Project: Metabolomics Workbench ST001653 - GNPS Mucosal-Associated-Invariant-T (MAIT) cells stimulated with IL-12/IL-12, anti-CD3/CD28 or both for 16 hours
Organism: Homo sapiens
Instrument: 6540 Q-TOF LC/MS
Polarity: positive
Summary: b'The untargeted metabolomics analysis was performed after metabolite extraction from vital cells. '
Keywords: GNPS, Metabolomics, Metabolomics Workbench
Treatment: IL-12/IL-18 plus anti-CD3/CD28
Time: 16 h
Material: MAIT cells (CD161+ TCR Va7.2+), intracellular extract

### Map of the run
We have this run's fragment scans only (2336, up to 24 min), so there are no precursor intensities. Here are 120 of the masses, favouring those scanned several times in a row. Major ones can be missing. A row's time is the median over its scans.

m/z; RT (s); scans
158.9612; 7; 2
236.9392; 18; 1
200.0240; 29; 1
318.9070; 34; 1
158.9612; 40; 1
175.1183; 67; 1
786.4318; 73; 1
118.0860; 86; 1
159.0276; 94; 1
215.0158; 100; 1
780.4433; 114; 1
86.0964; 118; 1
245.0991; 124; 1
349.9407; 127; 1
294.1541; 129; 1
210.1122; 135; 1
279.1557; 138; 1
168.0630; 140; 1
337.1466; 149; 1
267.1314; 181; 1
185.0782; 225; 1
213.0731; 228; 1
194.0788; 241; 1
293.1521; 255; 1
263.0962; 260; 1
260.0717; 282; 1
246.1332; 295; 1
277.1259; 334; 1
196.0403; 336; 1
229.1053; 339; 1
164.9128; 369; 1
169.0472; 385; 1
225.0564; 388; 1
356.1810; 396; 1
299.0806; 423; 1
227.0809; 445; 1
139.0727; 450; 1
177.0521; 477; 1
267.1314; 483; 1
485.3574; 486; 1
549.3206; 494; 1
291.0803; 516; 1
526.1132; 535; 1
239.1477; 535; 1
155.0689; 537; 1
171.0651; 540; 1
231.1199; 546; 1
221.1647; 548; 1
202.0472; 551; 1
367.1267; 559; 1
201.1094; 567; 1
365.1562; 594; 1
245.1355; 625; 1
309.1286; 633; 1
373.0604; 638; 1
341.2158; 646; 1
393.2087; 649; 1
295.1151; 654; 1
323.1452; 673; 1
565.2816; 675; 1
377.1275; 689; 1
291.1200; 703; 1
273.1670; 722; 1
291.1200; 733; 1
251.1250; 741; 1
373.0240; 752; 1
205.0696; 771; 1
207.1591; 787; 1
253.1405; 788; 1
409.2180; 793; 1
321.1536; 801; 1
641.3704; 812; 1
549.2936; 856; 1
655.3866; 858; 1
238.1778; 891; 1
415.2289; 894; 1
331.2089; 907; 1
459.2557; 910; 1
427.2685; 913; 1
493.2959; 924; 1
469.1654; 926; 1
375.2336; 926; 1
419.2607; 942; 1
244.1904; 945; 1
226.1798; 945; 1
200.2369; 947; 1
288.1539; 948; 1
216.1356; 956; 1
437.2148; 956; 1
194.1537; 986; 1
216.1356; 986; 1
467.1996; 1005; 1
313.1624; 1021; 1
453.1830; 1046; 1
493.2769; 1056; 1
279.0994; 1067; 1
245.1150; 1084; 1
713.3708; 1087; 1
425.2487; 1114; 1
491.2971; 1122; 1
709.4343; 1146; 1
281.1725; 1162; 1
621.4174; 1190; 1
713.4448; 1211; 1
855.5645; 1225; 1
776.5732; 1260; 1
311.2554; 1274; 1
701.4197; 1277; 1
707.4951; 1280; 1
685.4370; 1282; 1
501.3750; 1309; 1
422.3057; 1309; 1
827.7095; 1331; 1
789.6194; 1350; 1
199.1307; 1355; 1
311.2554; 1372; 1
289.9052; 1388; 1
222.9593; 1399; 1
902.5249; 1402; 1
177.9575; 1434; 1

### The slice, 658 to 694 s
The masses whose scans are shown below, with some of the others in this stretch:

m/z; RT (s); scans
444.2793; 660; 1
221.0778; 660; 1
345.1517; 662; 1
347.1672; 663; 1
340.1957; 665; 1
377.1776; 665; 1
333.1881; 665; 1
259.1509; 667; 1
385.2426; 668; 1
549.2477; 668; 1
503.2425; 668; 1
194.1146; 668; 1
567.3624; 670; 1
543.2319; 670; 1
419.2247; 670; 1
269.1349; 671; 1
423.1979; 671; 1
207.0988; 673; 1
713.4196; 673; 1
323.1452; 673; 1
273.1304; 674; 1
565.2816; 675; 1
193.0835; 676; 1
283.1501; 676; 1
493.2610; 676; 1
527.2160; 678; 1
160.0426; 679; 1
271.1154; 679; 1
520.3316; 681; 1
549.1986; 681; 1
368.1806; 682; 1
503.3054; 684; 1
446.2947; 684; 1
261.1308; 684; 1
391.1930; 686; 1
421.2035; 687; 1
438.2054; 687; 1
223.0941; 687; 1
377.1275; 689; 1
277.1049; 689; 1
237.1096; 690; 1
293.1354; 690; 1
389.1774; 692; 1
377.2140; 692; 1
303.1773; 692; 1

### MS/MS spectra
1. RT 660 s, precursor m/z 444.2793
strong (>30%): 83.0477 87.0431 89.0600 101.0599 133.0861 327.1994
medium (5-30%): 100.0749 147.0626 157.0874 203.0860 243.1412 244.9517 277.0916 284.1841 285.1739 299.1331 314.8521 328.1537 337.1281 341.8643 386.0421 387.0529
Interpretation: Tentative composition C19H42NO10+.
Assigned peaks: 87.0431 = C4H7O2+ | 89.0600 = C4H9O2+ | 100.0749 = C5H10NO+ | 101.0599 = C5H9O2+ | 133.0861 = C6H13O3+ | 203.0860 = C16H11+ | 299.1331 = C11H23O9+ | 327.1994 = C14H31O8+

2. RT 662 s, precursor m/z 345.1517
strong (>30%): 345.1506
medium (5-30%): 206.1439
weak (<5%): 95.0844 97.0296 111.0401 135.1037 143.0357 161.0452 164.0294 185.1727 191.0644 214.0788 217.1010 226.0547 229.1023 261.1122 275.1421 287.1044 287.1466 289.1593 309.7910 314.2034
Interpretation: The ion is C14H26NaO8+. This ion alone may not settle the call.

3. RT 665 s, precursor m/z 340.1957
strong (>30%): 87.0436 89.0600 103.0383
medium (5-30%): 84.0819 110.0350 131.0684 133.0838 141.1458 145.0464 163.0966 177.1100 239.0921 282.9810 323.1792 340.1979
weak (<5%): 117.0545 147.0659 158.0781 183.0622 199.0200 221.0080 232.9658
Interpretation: Likely formula C14H26O8 ([M+NH4]+, ion C14H30NO8+). This scan alone may not settle the call.
Candidates for C14H26O8 [M+NH4]+, with the chance of each: 1,4,7,10,13,16,19-heptaoxacyclohenicosan-2-one, O=C1COCCOCCOCCOCCOCCOCCO1: 0.28 | other: 0.72
Assigned peaks: 87.0436 = C4H7O2+ | 89.0600 = C4H9O2+ | 103.0383 = C4H7O3+ | 117.0545 = C5H9O3+ | 147.0659 = C6H11O4+ | 163.0966 = C7H15O4+ | 340.1979 = C14H30NO8+ (precursor)

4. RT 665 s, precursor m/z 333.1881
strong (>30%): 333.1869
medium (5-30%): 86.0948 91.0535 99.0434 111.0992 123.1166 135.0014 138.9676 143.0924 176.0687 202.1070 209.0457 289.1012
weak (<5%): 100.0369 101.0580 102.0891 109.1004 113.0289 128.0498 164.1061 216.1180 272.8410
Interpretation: Fragments with one fitting formula: 143.0924 C5H11N4O+, 128.0498 C9H6N+, 123.1166 C9H15+, 109.1004 C8H13+, 91.0535 C7H7+. Possible markers: 91.0535 (benzyl or tropylium).

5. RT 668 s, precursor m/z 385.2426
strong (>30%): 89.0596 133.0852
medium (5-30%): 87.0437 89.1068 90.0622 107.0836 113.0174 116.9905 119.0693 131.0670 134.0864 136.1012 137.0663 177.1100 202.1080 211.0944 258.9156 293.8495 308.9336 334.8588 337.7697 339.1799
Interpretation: Tentative composition C17H37O9+.
Candidates for C17H36O9 [M+H]+, with the chance of each: COCCOCCOCCOCCOCCOCCOCCOCCO: 0.38 | OCCOCCCOCCOCCOCCOCCOCCOCCO (in silico): 0.03 | other: 0.59
Assigned peaks: 87.0437 = C4H7O2+ | 89.0596 = C4H9O2+ | 119.0693 = C5H11O3+ | 133.0852 = C6H13O3+

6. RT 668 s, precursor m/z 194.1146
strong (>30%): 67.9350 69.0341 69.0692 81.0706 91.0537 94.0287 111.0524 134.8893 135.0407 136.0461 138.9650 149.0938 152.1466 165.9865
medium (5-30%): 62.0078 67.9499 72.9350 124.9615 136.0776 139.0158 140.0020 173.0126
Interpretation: Mass differences fit CH3NO to 149.0938, C3H9N to 135.0407. Fragments with one fitting formula: 81.0706 C6H9+, 69.0692 C5H9+, 69.0341 C4H5O+.

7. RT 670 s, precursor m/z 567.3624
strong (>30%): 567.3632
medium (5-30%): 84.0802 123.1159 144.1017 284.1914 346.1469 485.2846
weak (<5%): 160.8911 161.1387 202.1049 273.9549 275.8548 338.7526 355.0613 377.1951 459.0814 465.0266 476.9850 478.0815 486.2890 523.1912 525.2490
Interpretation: Fragments with one fitting formula: 161.1387 C6H17N4O+, 123.1159 C9H15+, 84.0802 C5H10N+. Possible markers: 84.0802 (lysine or pipecolate immonium).

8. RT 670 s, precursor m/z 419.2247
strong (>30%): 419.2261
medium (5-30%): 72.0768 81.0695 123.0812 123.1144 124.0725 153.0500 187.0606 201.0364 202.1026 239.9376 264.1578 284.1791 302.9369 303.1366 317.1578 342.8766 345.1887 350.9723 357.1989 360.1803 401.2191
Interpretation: Fragments with one fitting formula: 123.0812 C8H11O+, 81.0695 C6H9+.

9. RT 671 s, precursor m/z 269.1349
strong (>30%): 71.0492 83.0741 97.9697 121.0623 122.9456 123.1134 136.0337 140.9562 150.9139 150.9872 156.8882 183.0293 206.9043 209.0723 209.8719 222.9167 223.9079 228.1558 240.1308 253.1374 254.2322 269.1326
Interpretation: No annotation.

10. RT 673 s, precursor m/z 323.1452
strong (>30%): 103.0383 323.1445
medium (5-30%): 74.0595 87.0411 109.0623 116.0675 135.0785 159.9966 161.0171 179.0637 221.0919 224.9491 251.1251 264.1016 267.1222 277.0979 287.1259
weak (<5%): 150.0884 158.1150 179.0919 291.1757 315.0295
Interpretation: Fragments with one fitting formula: 103.0383 C4H7O3+, 74.0595 C3H8NO+.

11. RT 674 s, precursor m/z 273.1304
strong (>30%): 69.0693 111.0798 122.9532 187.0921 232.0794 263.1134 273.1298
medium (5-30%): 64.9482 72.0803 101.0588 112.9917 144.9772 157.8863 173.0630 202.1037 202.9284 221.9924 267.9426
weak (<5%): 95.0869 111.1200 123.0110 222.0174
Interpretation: Fragments with one fitting formula: 72.0803 C4H10N+, 69.0693 C5H9+.

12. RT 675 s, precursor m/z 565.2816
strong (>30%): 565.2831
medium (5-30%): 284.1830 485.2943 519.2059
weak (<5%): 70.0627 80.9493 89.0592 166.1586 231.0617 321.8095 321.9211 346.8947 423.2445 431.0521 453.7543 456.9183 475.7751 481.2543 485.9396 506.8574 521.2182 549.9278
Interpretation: Fragments with one fitting formula: 166.1586 C11H20N+, 89.0592 C4H9O2+. Possible markers: 89.0592 (polyethylene glycol unit).

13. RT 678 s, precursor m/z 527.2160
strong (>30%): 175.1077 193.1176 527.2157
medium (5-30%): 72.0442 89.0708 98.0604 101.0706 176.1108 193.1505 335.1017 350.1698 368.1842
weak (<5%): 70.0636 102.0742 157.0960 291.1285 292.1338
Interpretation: Fragments with one fitting formula: 101.0706 C4H9N2O+, 98.0604 C5H8NO+, 89.0708 C3H9N2O+, 72.0442 C3H6NO+.

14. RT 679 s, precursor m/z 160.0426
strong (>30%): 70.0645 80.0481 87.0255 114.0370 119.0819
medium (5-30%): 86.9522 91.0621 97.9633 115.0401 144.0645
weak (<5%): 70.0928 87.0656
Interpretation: Likely formula C6H9NO2S ([M+H]+, ion C6H10NO2S+).
Assigned peaks: 70.0645 = C4H8N+ | 87.0255 = C4H7S+ | 114.0370 = C5H8NS+

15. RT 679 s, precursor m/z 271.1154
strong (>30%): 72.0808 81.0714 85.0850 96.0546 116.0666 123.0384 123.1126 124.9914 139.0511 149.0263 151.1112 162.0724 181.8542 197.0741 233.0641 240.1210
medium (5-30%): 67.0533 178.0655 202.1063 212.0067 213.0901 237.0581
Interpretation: Fragments with one fitting formula: 72.0808 C4H10N+, 67.0533 C5H7+.

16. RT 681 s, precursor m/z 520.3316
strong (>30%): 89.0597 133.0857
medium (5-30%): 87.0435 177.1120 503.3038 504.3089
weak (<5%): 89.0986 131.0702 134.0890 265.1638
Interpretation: undecaethylene glycol, C22H46O12, [M+NH4]+, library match (level 2). SMILES OCCOCCOCCOCCOCCOCCOCCOCCOCCOCCOCCO.
Assigned peaks: 87.0435 = C4H7O2+ | 89.0597 = C4H9O2+ (piece *CCOCCO) | 131.0702 = C6H11O3+ | 133.0857 = C6H13O3+ (piece *CCOCCOCCO) | 177.1120 = C8H17O4+ (piece *CCOCCOCCOCCO) | 503.3038 = C22H47O12+

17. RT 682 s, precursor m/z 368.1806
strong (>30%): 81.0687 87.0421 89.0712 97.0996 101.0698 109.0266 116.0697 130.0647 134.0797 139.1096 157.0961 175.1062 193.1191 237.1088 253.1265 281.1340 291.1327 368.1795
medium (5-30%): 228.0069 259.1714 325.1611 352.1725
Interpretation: Fragments with one fitting formula: 130.0647 C9H8N+, 116.0697 C5H10NO2+, 89.0712 C3H9N2O+. Possible markers: 130.0647 (indole methylene).

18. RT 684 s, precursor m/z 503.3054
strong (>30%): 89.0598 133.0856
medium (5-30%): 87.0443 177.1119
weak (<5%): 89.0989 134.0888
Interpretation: Elutes with scan 16, and the two masses fit one molecule, C22H46O12, as [M+NH4]+ there and [M+H]+ here. [M+H]+ of undecaethylene glycol (C22H46O12); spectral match. OCCOCCOCCOCCOCCOCCOCCOCCOCCOCCOCCO.
Assigned peaks: 87.0443 = C4H7O2+ | 89.0598 = C4H9O2+ (piece *CCOCCO) | 133.0856 = C6H13O3+ (piece *CCOCCOCCO) | 177.1119 = C8H17O4+ (piece *CCOCCOCCOCCO)

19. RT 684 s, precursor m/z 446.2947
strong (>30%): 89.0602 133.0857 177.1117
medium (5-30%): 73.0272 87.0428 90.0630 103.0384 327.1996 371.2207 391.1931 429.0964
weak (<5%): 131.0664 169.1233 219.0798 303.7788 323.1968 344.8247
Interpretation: Likely formula C19H40O10 ([M+NH4]+, ion C19H44NO10+).
Candidates for C19H40O10 [M+NH4]+, with the chance of each: nonaethylene glycol monomethyl ether, COCCOCCOCCOCCOCCOCCOCCOCCOCCO: 0.46 | other: 0.54
Assigned peaks: 89.0602 = C4H9O2+ | 103.0384 = C4H7O3+ | 133.0857 = C6H13O3+ | 177.1117 = C8H17O4+ | 327.1996 = C14H31O8+

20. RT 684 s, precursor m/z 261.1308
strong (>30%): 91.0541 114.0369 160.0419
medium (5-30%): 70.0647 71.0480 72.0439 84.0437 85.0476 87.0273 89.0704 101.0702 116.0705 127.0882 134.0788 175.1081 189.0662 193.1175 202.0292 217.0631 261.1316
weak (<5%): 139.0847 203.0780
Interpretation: Fragments with one fitting formula: 116.0705 C5H10NO2+, 101.0702 C4H9N2O+, 91.0541 C7H7+, 89.0704 C3H9N2O+, 84.0437 C4H6NO+, 72.0439 C3H6NO+, 70.0647 C4H8N+. Possible markers: 91.0541 (benzyl or tropylium), 84.0437 (glutamate or glutamine fragment), 70.0647 (proline immonium).

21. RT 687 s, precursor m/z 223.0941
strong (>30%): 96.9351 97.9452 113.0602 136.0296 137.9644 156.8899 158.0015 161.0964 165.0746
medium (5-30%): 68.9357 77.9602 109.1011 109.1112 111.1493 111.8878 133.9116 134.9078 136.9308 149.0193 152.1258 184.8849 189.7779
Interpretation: Fragments with one fitting formula: 113.0602 C6H9O2+, 109.1011 C8H13+.

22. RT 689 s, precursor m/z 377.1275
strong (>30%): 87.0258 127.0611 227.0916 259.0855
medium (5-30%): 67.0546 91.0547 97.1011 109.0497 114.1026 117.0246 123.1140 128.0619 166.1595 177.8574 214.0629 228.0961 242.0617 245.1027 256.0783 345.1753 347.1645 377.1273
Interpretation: Candidate ion formulas, none certain: C17H21N4O4S+ 0.70. If right, neutral C17H20N4O4S, [M+H]+. Under C17H21N4O4S+: assigned ions: 259.0855 C9H15N4O3S+, 256.0783 C15H14NOS+, 245.1027 C12H13N4O2+, 227.0916 C12H11N4O+, 127.0611 C4H7N4O+, 114.1026 C5H12N3+, 109.0497 C3H9O4+, 97.1011 C7H13+, 91.0547 C7H7+, 87.0258 C4H7S+, 67.0546 C5H7+.

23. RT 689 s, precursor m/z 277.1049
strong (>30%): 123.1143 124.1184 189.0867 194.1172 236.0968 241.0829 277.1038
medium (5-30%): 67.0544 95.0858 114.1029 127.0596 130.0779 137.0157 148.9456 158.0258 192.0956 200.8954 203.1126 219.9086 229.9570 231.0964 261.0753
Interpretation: Tentative composition C13H18NaO5+. This scan alone may not settle the call.

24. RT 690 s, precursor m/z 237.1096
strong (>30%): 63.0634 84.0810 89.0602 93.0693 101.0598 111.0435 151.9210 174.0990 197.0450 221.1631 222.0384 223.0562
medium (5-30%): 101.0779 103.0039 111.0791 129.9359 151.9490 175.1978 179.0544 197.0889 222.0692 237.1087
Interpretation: Fragments with one fitting formula: 101.0598 C5H9O2+, 93.0693 C7H9+, 89.0602 C4H9O2+, 84.0810 C5H10N+. Possible markers: 89.0602 (polyethylene glycol unit), 84.0810 (lysine or pipecolate immonium).

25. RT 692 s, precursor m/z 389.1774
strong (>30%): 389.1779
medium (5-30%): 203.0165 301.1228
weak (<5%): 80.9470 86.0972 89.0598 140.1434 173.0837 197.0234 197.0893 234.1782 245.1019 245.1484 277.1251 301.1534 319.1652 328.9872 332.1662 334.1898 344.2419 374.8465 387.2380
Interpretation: Fragments with one fitting formula: 140.1434 C9H18N+, 89.0598 C4H9O2+, 86.0972 C5H12N+. Possible markers: 89.0598 (polyethylene glycol unit), 86.0972 (leucine or isoleucine immonium).

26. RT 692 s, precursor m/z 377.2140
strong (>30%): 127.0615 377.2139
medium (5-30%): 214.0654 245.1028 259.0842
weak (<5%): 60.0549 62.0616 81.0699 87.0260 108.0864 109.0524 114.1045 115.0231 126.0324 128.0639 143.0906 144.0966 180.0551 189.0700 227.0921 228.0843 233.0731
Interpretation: Fragments with one fitting formula: 81.0699 C6H9+.

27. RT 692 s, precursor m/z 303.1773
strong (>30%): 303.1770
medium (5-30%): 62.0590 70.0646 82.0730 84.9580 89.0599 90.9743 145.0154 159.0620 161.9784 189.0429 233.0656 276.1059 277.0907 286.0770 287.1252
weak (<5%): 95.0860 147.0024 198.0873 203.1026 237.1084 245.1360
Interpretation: Fragments with one fitting formula: 95.0860 C7H11+, 89.0599 C4H9O2+, 70.0646 C4H8N+. Possible markers: 89.0599 (polyethylene glycol unit), 70.0646 (proline immonium).

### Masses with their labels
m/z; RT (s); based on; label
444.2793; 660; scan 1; tentatively C19H42NO10+
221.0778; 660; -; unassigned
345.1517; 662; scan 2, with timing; probably [M+Na]+ of the molecule that gives 340.1957 (C14H26O8)
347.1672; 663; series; likely an ethoxylated polymer, in a series 44.026 Da apart in neutral mass
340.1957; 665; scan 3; probably C14H26O8 [M+NH4]+
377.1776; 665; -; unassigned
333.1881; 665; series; likely an ethoxylated polymer, in a series 44.026 Da apart in neutral mass
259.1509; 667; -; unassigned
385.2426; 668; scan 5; tentatively C17H37O9+
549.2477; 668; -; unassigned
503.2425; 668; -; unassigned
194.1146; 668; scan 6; unassigned
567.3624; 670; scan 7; unassigned
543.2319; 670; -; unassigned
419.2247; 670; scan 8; unassigned
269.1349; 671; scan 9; unassigned
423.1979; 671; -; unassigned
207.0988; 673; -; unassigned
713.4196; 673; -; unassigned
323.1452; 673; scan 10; unassigned
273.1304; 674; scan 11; unassigned
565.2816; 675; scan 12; unassigned
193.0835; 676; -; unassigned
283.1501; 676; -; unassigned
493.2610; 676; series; likely an ethoxylated polymer, in a series 44.026 Da apart in neutral mass
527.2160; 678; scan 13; unassigned
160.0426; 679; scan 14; probably C6H9NO2S [M+H]+
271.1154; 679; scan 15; unassigned
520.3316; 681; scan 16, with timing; probably [M+NH4]+ of the molecule that gives 503.3054 (putatively undecaethylene glycol), usually a lab contaminant
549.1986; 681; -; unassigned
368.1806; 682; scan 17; unassigned
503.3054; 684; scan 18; putatively undecaethylene glycol, C22H46O12 [M+H]+, usually a lab contaminant
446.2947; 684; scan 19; probably C19H40O10 [M+NH4]+
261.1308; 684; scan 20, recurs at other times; unassigned (perhaps background, or a peak's tail)
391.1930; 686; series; likely an ethoxylated polymer, in a series 44.026 Da apart in neutral mass
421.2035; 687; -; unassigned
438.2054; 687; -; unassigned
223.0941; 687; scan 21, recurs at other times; unassigned (perhaps background, or a peak's tail)
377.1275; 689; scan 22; unassigned
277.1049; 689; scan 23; tentatively C13H18NaO5+
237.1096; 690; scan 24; unassigned
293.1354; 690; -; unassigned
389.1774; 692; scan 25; unassigned
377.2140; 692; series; likely an ethoxylated polymer, in a series 44.026 Da apart in neutral mass
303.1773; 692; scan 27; unassigned

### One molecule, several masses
- At 665 s, 2 masses probably come from one molecule, C14H26O8: 340.1957 [M+NH4]+ and 345.1517 [M+Na]+.
- At 684 s, 2 masses probably come from one molecule, putatively undecaethylene glycol (C22H46O12), usually a lab contaminant: 503.3054 [M+H]+ and 520.3316 [M+NH4]+.